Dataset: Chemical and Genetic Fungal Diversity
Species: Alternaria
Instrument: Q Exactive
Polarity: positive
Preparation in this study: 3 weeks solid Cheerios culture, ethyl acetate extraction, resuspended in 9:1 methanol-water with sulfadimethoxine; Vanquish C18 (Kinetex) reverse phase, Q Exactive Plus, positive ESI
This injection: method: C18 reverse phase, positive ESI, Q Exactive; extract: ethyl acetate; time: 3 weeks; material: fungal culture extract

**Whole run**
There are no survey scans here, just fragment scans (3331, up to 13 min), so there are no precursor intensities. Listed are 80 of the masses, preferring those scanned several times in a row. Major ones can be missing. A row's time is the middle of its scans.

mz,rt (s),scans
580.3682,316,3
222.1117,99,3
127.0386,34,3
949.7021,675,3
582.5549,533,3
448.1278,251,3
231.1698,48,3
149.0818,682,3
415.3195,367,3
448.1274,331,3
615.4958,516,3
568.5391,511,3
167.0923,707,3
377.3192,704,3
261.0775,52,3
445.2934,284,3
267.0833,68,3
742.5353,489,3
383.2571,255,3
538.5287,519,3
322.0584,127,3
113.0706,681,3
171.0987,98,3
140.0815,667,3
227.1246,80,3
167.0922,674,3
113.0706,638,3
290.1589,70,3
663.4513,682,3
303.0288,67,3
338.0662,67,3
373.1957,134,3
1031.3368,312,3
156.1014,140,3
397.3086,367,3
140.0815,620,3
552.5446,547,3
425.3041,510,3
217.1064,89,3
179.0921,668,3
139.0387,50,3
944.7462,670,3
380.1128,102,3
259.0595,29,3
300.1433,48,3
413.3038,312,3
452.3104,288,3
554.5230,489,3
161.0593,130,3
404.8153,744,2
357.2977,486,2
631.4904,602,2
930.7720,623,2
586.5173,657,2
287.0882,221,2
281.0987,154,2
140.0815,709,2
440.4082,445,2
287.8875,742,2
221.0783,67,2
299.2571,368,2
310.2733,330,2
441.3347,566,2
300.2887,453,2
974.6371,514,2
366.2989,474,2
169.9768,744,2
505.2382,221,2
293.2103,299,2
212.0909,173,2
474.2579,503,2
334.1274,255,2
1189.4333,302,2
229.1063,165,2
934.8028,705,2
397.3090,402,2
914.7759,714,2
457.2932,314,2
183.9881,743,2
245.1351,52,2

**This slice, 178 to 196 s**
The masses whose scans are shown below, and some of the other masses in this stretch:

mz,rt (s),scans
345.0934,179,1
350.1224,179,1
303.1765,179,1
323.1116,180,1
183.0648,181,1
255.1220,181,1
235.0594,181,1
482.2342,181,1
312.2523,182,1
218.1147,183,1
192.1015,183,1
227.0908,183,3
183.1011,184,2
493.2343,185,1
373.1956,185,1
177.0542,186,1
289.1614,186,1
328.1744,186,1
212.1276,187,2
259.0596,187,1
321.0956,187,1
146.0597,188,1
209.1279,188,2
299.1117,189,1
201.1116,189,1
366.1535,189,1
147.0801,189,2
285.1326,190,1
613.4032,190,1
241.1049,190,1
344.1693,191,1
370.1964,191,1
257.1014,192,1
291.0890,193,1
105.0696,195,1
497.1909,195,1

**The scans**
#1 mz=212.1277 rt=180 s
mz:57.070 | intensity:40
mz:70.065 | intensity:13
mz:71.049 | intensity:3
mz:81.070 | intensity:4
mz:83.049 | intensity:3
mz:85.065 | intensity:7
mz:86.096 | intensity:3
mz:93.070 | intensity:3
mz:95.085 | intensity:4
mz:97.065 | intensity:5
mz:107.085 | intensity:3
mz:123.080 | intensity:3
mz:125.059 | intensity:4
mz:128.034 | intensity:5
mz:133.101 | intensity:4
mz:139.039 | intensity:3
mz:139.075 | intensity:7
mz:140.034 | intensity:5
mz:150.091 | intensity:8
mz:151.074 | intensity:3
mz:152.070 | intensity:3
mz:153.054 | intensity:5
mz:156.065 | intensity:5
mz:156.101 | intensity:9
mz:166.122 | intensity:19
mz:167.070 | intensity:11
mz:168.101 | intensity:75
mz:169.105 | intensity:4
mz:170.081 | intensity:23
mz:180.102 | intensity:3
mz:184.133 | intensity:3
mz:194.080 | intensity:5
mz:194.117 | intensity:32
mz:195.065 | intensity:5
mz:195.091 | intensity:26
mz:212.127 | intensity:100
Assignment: The ion is C11H18NO3+. Estimated probability 0.99.
Fragment ions: 57.070: C4H9+ | 70.065: C4H8N+ | 81.070: C6H9+ | 83.049: C5H7O+ | 85.065: C5H9O+ | 86.096: C5H12N+ | 93.070: C7H9+ | 95.085: C7H11+ | 97.065: C6H9O+ | 107.085: C8H11+ | 125.059: C7H9O2+ (C4H9NO lost) | 128.034: C5H6NO3+ (C6H12 lost) | 133.101: C10H13+ (CH5NO3 lost) | 139.039: C7H7O3+ (C4H11N lost) | 139.075: C8H11O2+ (C3H7NO lost) | 140.034: C6H6NO3+ (C5H12 lost) | 150.091: C9H12NO+ (C2H6O2 lost) | 152.070: C8H10NO2+ (C3H8O lost) | 153.054: C8H9O3+ (C3H9N lost) | 156.065: C7H10NO3+ (C4H8 lost) | 156.101: C8H14NO2+ (C3H4O lost) | 166.122: C10H16NO+ (CH2O2 lost) | 167.070: C9H11O3+ (C2H7N lost) | 168.101: C9H14NO2+ (C2H4O lost) | 170.081: C8H12NO3+ (C3H6 lost) | 180.102: C10H14NO2+ (CH4O lost) | 184.133: C10H18NO2+ (CO lost) | 194.117: C11H16NO2+ (H2O lost) | 212.127: C11H18NO3+ precursor

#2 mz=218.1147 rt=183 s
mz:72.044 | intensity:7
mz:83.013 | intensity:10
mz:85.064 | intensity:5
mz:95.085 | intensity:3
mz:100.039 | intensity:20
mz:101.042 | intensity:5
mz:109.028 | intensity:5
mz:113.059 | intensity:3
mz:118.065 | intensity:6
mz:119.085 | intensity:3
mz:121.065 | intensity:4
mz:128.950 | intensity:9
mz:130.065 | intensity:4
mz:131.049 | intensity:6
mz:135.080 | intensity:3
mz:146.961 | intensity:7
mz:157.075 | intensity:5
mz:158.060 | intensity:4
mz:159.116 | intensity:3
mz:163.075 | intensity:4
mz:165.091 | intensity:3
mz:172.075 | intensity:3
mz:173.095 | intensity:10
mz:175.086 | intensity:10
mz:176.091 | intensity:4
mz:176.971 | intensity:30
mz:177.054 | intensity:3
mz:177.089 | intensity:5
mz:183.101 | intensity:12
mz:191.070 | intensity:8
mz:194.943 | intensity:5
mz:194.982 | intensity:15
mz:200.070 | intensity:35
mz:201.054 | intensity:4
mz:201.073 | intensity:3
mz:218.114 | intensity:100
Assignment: The ion is C11H17NNaO2+. This ion alone may not settle the call.

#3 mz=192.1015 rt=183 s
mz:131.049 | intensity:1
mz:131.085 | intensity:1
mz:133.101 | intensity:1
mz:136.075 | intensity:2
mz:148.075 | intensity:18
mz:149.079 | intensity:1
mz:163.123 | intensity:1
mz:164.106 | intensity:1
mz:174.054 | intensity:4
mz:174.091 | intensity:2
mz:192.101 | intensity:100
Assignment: The ion is C11H14NO2+. Estimated probability 1.00.
Fragment ions: 131.049: C9H7O+ (C2H7NO lost) | 136.075: C8H10NO+ (C3H4O lost) | 148.075: C9H10NO+ (C2H4O lost) | 164.106: C10H14NO+ (CO lost) | 174.091: C11H12NO+ (H2O lost) | 192.101: C11H14NO2+ precursor

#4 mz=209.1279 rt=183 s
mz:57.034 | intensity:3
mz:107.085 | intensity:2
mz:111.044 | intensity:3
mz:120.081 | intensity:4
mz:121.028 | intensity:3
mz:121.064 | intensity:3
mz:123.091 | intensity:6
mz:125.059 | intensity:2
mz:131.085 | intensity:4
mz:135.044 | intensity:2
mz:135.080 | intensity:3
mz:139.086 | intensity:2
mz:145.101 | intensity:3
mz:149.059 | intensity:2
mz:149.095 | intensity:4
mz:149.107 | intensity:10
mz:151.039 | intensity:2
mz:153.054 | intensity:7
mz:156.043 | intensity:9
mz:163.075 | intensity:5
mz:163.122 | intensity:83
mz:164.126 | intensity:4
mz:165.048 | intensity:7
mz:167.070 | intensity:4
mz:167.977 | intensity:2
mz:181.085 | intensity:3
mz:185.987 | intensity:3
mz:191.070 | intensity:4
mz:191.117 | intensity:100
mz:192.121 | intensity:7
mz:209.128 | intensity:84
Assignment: The ion is C11H17N2O2+. Estimated probability 0.99.
Fragment ions: 123.091: C7H11N2+ (C4H6O2 lost) | 131.085: C10H11+ (CH6N2O2 lost) | 149.095: C10H13O+ (CH4N2O lost) | 149.107: C9H13N2+ (C2H4O2 lost) | 163.075: C10H11O2+ (CH6N2 lost) | 163.122: C10H15N2+ (CH2O2 lost) | 191.117: C11H15N2O+ (H2O lost) | 209.128: C11H17N2O2+ precursor

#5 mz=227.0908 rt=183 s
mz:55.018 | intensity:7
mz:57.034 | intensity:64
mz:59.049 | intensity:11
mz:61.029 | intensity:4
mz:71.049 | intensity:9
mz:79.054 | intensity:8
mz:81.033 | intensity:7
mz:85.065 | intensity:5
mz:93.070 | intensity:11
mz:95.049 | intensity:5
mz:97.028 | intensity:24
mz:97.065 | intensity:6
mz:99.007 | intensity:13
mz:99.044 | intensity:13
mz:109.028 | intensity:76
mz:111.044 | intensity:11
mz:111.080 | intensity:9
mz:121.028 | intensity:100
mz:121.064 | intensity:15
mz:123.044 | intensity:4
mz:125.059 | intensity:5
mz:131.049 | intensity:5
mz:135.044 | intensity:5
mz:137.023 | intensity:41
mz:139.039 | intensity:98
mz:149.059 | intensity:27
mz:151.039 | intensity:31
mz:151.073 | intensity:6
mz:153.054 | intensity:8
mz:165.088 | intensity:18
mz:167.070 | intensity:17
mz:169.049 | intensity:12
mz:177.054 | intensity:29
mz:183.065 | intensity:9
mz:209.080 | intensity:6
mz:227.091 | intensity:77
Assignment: C11H15O5+; most likely C11H14O5 as [M+H]+. No structure assigned. Estimated probability 0.82.
Fragment ions: 55.018: C3H3O+ | 57.034: C3H5O+ | 59.049: C3H7O+ | 61.029: C2H5O2+ | 71.049: C4H7O+ | 79.054: C6H7+ | 81.033: C5H5O+ | 85.065: C5H9O+ | 93.070: C7H9+ | 95.049: C6H7O+ | 97.028: C5H5O2+ | 97.065: C6H9O+ | 99.007: C4H3O3+ | 99.044: C5H7O2+ | 109.028: C6H5O2+ | 111.044: C6H7O2+ | 111.080: C7H11O+ | 121.028: C7H5O2+ | 121.064: C8H9O+ | 123.044: C7H7O2+ | 125.059: C7H9O2+ | 131.049: C9H7O+ | 135.044: C8H7O2+ (C3H8O3 lost) | 137.023: C7H5O3+ (C4H10O2 lost) | 139.039: C7H7O3+ (C4H8O2 lost) | 149.059: C9H9O2+ (C2H6O3 lost) | 151.039: C8H7O3+ (C3H8O2 lost) | 153.054: C8H9O3+ (C3H6O2 lost) | 167.070: C9H11O3+ (C2H4O2 lost) | 169.049: C8H9O4+ (C3H6O lost) | 177.054: C10H9O3+ | 183.065: C9H11O4+ (C2H4O lost) | 209.080: C11H13O4+ (H2O lost) | 227.091: C11H15O5+ precursor
Possible structures for C11H14O5 [M+H]+ (probability): 20% Sarracenin, COC(=O)C1=COC2OC3CC1C2C(C)O3 | 6% COC(=O)C1=COC2OC3OC(C)CC2C13 | 3% (2'-oxodelitpyrone A, CCC(=O)C(O)c1c(OC)cc(=O)oc1C | 71% none of these

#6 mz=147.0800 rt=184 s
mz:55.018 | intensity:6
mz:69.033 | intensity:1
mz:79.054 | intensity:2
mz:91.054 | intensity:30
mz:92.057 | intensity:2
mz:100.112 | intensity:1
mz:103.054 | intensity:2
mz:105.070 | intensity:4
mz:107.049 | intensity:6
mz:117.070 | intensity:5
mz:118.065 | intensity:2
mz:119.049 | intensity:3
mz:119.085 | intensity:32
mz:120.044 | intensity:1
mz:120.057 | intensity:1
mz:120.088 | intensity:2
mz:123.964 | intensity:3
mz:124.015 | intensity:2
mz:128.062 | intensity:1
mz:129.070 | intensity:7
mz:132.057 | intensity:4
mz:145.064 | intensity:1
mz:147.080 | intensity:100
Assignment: The ion is C10H11O+. Estimated probability 1.00.
Fragment ions: 55.018: C3H3O+ (C7H8 lost) | 69.033: C4H5O+ (C6H6 lost) | 79.054: C6H7+ (C4H4O lost) | 91.054: C7H7+ (C3H4O lost) | 103.054: C8H7+ (C2H4O lost) | 105.070: C8H9+ (C2H2O lost) | 107.049: C7H7O+ (C3H4 lost) | 117.070: C9H9+ (CH2O lost) | 119.049: C8H7O+ (C2H4 lost) | 119.085: C9H11+ (CO lost) | 129.070: C10H9+ (H2O lost) | 132.057: C9H8O+• | 147.080: C10H11O+ precursor

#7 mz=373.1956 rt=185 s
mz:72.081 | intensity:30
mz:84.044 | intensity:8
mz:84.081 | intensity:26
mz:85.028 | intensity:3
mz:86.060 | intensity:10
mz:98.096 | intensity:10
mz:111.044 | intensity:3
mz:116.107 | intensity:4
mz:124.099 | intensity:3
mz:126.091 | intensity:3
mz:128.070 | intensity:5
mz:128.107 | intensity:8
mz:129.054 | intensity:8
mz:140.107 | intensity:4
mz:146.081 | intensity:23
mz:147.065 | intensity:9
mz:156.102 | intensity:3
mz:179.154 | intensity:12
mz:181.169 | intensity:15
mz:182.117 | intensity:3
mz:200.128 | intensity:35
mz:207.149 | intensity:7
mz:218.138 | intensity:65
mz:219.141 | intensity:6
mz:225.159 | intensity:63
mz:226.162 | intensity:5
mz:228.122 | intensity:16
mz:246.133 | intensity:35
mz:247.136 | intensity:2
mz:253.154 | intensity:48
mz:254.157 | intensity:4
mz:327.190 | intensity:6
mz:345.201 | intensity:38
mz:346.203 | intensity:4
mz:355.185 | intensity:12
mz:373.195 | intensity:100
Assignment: C17H29N2O7+; most likely C17H28N2O7 as [M+H]+. No structure assigned. Estimated probability 0.85.
Fragment ions: 72.081: C4H10N+ | 84.044: C4H6NO+ | 84.081: C5H10N+ | 85.028: C4H5O2+ | 86.060: C4H8NO+ | 98.096: C6H12N+ | 111.044: C6H7O2+ | 116.107: C6H14NO+ | 128.070: C6H10NO2+ | 128.107: C7H14NO+ | 129.054: C6H9O3+ | 140.107: C8H14NO+ | 146.081: C6H12NO3+ | 147.065: C6H11O4+ | 156.102: C8H14NO2+ | 179.154: C11H19N2+ | 181.169: C11H21N2+ | 182.117: C10H16NO2+ | 200.128: C10H18NO3+ | 207.149: C12H19N2O+ | 218.138: C10H20NO4+ | 225.159: C12H21N2O2+ | 228.122: C11H18NO4+ | 246.133: C11H20NO5+ | 253.154: C13H21N2O3+ | 327.190: C16H27N2O5+ (CH2O2 lost) | 345.201: C16H29N2O6+ (CO lost) | 355.185: C17H27N2O6+ (H2O lost) | 373.195: C17H29N2O7+ precursor

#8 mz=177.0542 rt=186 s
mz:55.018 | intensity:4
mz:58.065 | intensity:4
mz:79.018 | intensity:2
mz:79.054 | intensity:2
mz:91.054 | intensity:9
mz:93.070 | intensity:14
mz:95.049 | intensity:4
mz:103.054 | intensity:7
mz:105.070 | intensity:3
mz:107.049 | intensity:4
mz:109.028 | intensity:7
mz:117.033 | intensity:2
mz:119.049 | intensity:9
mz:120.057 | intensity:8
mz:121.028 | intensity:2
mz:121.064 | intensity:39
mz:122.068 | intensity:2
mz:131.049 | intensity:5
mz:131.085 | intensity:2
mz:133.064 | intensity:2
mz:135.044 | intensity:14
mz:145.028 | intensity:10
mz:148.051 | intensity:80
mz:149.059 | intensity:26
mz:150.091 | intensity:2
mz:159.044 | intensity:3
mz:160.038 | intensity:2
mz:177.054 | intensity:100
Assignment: The ion is C10H9O3+. Estimated probability 1.00.
Fragment ions: 55.018: C3H3O+ | 91.054: C7H7+ (C3H2O3 lost) | 93.070: C7H9+ (C3O3 lost) | 95.049: C6H7O+ (C4H2O2 lost) | 103.054: C8H7+ (C2H2O3 lost) | 107.049: C7H7O+ (C3H2O2 lost) | 109.028: C6H5O2+ (C4H4O lost) | 119.049: C8H7O+ (C2H2O2 lost) | 121.064: C8H9O+ (C2O2 lost) | 131.049: C9H7O+ (CH2O2 lost) | 135.044: C8H7O2+ (C2H2O lost) | 145.028: C9H5O2+ (CH4O lost) | 148.051: C9H8O2+• | 149.059: C9H9O2+ (CO lost) | 159.044: C10H7O2+ (H2O lost) | 177.054: C10H9O3+ precursor

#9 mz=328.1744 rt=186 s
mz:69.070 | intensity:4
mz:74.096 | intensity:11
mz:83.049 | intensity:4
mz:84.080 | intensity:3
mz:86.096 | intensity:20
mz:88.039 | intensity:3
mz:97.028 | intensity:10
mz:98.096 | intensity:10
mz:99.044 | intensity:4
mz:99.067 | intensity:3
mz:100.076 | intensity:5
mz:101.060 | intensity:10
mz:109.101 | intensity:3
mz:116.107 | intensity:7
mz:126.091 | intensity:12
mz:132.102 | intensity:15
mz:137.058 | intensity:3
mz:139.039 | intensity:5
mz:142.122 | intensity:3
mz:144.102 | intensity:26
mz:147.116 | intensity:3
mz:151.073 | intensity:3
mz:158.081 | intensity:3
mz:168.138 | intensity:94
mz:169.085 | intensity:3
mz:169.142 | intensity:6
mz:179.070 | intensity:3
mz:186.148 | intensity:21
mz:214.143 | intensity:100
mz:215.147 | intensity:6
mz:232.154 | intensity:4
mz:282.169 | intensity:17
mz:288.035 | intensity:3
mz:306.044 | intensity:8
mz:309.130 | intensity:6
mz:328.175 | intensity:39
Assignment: C16H26NO6+; most likely C16H25NO6 as [M+H]+. No structure assigned. Estimated probability 0.94. Likely class: Carboxylic acids and derivatives.
Fragment ions: 69.070: C5H9+ | 74.096: C4H12N+ | 86.096: C5H12N+ | 97.028: C5H5O2+ | 98.096: C6H12N+ | 100.076: C5H10NO+ | 101.060: C5H9O2+ | 116.107: C6H14NO+ | 126.091: C7H12NO+ | 132.102: C6H14NO2+ | 139.039: C7H7O3+ | 144.102: C7H14NO2+ | 168.138: C10H18NO+ | 186.148: C10H20NO2+ | 214.143: C11H20NO3+ | 232.154: C11H22NO4+ (C5H4O2 lost) | 282.169: C15H24NO4+ (CH2O2 lost) | 328.175: C16H26NO6+ precursor

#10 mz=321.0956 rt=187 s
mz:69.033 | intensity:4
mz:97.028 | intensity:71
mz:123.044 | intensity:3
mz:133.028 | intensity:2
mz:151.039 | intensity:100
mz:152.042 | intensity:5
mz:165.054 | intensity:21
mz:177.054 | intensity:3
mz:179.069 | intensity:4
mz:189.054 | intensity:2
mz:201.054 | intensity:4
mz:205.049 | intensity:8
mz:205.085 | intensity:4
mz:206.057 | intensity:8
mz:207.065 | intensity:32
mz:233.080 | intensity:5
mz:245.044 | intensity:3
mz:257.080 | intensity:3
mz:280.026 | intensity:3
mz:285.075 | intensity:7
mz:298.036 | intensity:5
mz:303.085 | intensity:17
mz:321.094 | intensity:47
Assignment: The ion is C16H17O7+. Estimated probability 0.99.
Fragment ions: 97.028: C5H5O2+ | 151.039: C8H7O3+ | 165.054: C9H9O3+ | 205.049: C11H9O4+ | 207.065: C11H11O4+ | 233.080: C13H13O4+ (C3H4O3 lost) | 285.075: C16H13O5+ (2 H2O lost) | 303.085: C16H15O6+ (H2O lost) | 321.094: C16H17O7+ precursor

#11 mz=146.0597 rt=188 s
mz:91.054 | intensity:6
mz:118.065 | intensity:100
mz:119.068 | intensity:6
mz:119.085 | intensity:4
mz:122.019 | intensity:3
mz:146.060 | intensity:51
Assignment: The ion is C9H8NO+. Estimated probability 1.00.
Fragment ions: 91.054: C7H7+ (C2HNO lost) | 118.065: C8H8N+ (CO lost) | 146.060: C9H8NO+ precursor

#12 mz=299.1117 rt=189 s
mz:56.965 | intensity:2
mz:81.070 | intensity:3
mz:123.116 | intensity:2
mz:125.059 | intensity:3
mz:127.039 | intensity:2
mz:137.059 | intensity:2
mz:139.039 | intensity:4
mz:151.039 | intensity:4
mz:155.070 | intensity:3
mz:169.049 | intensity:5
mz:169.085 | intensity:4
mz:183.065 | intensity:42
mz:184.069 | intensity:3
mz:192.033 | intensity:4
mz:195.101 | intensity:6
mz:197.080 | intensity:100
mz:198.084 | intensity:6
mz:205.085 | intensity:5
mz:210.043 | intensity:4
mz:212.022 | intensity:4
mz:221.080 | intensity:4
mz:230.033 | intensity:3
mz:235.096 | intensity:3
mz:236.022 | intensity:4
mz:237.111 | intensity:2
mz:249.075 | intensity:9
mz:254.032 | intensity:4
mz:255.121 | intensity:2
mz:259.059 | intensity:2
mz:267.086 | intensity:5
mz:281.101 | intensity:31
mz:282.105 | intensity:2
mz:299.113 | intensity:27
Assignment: The ion is C14H19O7+. Estimated probability 1.00.
Fragment ions: 169.049: C8H9O4+ | 169.085: C9H13O3+ | 183.065: C9H11O4+ | 195.101: C11H15O3+ | 197.080: C10H13O4+ | 205.085: C12H13O3+ (C2H6O4 lost) | 249.075: C13H13O5+ | 267.086: C13H15O6+ (CH4O lost) | 281.101: C14H17O6+ (H2O lost) | 299.113: C14H19O7+ precursor

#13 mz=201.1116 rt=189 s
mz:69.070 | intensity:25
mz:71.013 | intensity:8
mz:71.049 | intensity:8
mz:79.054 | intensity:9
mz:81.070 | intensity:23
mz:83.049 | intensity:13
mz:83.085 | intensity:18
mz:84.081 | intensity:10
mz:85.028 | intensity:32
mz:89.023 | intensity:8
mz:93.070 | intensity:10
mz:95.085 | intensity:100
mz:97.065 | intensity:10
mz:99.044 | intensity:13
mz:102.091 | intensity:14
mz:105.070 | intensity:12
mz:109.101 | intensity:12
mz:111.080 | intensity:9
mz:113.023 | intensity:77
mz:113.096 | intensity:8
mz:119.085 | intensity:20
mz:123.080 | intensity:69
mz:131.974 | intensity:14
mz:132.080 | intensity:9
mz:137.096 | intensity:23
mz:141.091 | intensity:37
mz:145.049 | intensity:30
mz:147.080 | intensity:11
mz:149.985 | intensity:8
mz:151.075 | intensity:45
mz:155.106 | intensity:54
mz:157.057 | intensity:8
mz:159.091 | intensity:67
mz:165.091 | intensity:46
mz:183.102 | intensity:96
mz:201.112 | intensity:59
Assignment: Precursor ion composition C10H17O4+; no structure assigned.
Fragment ions: 69.070: C5H9+ | 71.013: C3H3O2+ | 71.049: C4H7O+ | 79.054: C6H7+ | 81.070: C6H9+ | 83.049: C5H7O+ | 83.085: C6H11+ | 85.028: C4H5O2+ | 89.023: C3H5O3+ | 93.070: C7H9+ | 95.085: C7H11+ | 97.065: C6H9O+ | 99.044: C5H7O2+ | 105.070: C8H9+ | 109.101: C8H13+ (C2H4O4 lost) | 111.080: C7H11O+ (C3H6O3 lost) | 113.023: C5H5O3+ (C5H12O lost) | 113.096: C7H13O+ (C3H4O3 lost) | 119.085: C9H11+ | 123.080: C8H11O+ (C2H6O3 lost) | 137.096: C9H13O+ (CH2O2 + H2O lost) | 141.091: C8H13O2+ (C2H4O2 lost) | 145.049: C6H9O4+ (C4H8 lost) | 147.080: C10H11O+ (3 H2O lost) | 151.075: C9H11O2+ | 155.106: C9H15O2+ (CH2O2 lost) | 165.091: C10H13O2+ (2 H2O lost) | 183.102: C10H15O3+ (H2O lost) | 201.112: C10H17O4+ precursor

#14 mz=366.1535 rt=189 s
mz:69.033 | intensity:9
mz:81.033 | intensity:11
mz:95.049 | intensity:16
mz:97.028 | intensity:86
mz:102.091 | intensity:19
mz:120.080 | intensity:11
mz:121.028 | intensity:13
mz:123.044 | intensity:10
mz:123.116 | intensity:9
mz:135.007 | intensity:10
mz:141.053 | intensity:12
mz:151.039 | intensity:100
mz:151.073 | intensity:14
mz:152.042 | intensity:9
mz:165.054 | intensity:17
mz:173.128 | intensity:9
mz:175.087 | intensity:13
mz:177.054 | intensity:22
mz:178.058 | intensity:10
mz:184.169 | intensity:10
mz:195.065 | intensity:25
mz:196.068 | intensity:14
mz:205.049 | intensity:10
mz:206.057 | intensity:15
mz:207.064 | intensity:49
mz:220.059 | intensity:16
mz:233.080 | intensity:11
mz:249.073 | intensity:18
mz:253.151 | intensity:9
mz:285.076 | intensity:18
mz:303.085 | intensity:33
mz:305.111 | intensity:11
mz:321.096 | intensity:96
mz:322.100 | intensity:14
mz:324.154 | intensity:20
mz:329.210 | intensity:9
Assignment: C18H24NO7+; most likely C18H20O7 as [M+NH4]+. No structure assigned. Estimated probability 0.95.
Fragment ions: 69.033: C4H5O+ | 81.033: C5H5O+ | 95.049: C6H7O+ | 97.028: C5H5O2+ | 121.028: C7H5O2+ | 123.044: C7H7O2+ | 123.116: C9H15+ | 151.039: C8H7O3+ | 165.054: C9H9O3+ | 177.054: C10H9O3+ | 195.065: C10H11O4+ | 205.049: C11H9O4+ | 206.057: C11H10O4+• | 207.064: C11H11O4+ | 220.059: C11H10NO4+ | 233.080: C13H13O4+ | 285.076: C16H13O5+ | 303.085: C16H15O6+ | 321.096: C16H17O7+ (C2H7N lost)

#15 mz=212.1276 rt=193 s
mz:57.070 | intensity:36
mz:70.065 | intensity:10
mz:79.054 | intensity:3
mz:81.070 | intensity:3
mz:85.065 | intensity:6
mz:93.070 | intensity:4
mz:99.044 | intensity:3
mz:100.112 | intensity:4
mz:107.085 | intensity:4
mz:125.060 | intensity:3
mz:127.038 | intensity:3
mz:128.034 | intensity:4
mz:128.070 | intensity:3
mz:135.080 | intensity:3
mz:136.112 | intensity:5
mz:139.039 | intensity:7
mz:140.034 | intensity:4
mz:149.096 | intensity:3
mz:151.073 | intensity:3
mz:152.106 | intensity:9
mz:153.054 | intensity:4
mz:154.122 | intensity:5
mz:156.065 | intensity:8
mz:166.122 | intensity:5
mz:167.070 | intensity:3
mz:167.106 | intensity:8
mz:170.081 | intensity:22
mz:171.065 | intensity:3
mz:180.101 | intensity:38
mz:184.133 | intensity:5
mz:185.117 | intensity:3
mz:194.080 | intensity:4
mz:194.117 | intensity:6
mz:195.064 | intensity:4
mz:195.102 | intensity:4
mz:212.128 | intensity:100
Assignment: C11H18NO3+; most likely C11H17NO3 as [M+H]+. No structure assigned. Estimated probability 0.77.
Fragment ions: 57.070: C4H9+ | 70.065: C4H8N+ | 79.054: C6H7+ | 81.070: C6H9+ | 85.065: C5H9O+ | 93.070: C7H9+ | 99.044: C5H7O2+ | 100.112: C6H14N+ | 107.085: C8H11+ | 125.060: C7H9O2+ (C4H9NO lost) | 127.038: C6H7O3+ (C5H11N lost) | 128.034: C5H6NO3+ (C6H12 lost) | 128.070: C6H10NO2+ (C5H8O lost) | 135.080: C9H11O+ (C2H7NO2 lost) | 136.112: C9H14N+ (C2H4O3 lost) | 139.039: C7H7O3+ (C4H11N lost) | 140.034: C6H6NO3+ (C5H12 lost) | 149.096: C10H13O+ (CH5NO2 lost) | 152.106: C9H14NO+ (C2H4O2 lost) | 153.054: C8H9O3+ (C3H9N lost) | 154.122: C9H16NO+ (C2H2O2 lost) | 156.065: C7H10NO3+ (C4H8 lost) | 166.122: C10H16NO+ (CH2O2 lost) | 167.070: C9H11O3+ (C2H7N lost) | 167.106: C10H15O2+ (CH3NO lost) | 170.081: C8H12NO3+ (C3H6 lost) | 180.101: C10H14NO2+ (CH4O lost) | 184.133: C10H18NO2+ (CO lost) | 185.117: C10H17O3+ (HCN lost) | 194.117: C11H16NO2+ (H2O lost) | 195.102: C11H15O3+ (NH3 lost) | 212.128: C11H18NO3+ precursor

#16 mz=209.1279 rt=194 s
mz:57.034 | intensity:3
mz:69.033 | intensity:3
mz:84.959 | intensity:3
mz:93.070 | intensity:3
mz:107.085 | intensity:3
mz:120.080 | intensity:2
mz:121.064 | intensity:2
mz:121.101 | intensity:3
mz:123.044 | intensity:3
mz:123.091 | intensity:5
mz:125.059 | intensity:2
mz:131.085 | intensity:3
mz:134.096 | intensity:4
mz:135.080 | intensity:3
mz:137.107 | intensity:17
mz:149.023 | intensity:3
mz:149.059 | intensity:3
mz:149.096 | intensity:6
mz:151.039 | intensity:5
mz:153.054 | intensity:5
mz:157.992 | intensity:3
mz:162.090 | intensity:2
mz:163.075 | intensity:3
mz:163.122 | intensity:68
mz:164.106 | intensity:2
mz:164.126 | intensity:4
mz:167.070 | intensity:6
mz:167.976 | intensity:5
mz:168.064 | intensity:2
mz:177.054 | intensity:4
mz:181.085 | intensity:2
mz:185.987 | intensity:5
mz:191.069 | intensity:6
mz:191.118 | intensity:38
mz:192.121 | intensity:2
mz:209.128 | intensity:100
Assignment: The ion is C11H17N2O2+. Estimated probability 0.98.
Fragment ions: 57.034: C3H5O+ | 93.070: C7H9+ | 123.044: C7H7O2+ (C4H10N2 lost) | 123.091: C7H11N2+ (C4H6O2 lost) | 131.085: C10H11+ (CH6N2O2 lost) | 134.096: C9H12N+ (C2H5NO2 lost) | 135.080: C9H11O+ (C2H6N2O lost) | 137.107: C8H13N2+ (C3H4O2 lost) | 149.059: C9H9O2+ (C2H8N2 lost) | 149.096: C10H13O+ (CH4N2O lost) | 163.075: C10H11O2+ (CH6N2 lost) | 163.122: C10H15N2+ (CH2O2 lost) | 191.118: C11H15N2O+ (H2O lost) | 209.128: C11H17N2O2+ precursor

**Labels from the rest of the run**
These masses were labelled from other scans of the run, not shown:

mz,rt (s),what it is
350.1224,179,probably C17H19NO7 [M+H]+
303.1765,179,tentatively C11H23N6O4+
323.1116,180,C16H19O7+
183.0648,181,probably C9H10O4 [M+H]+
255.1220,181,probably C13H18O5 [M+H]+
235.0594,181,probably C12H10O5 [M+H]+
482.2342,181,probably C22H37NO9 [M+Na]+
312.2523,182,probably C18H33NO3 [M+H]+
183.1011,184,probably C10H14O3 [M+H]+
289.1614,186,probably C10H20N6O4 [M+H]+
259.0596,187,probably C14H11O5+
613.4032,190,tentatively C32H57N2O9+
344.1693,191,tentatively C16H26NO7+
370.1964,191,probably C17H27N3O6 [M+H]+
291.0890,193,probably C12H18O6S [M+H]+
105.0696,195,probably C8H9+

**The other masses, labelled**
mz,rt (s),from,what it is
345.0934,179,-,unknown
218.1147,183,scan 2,probably C11H17NNaO2+
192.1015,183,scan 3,C11H14NO2+
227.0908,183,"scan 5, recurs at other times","probably C11H14O5 [M+H]+ (perhaps background, or a peak's tail)"
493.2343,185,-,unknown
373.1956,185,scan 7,probably C17H28N2O7 [M+H]+
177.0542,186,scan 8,C10H9O3+
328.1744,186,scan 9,probably C16H25NO6 [M+H]+
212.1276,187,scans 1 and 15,probably C11H17NO3 [M+H]+
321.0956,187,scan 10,C16H17O7+
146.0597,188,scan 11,C9H8NO+
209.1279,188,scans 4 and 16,C11H17N2O2+
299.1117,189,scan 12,C14H19O7+
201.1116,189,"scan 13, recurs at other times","C10H17O4+ (perhaps background, or a peak's tail)"
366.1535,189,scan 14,probably C18H20O7 [M+NH4]+
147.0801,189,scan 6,C10H11O+
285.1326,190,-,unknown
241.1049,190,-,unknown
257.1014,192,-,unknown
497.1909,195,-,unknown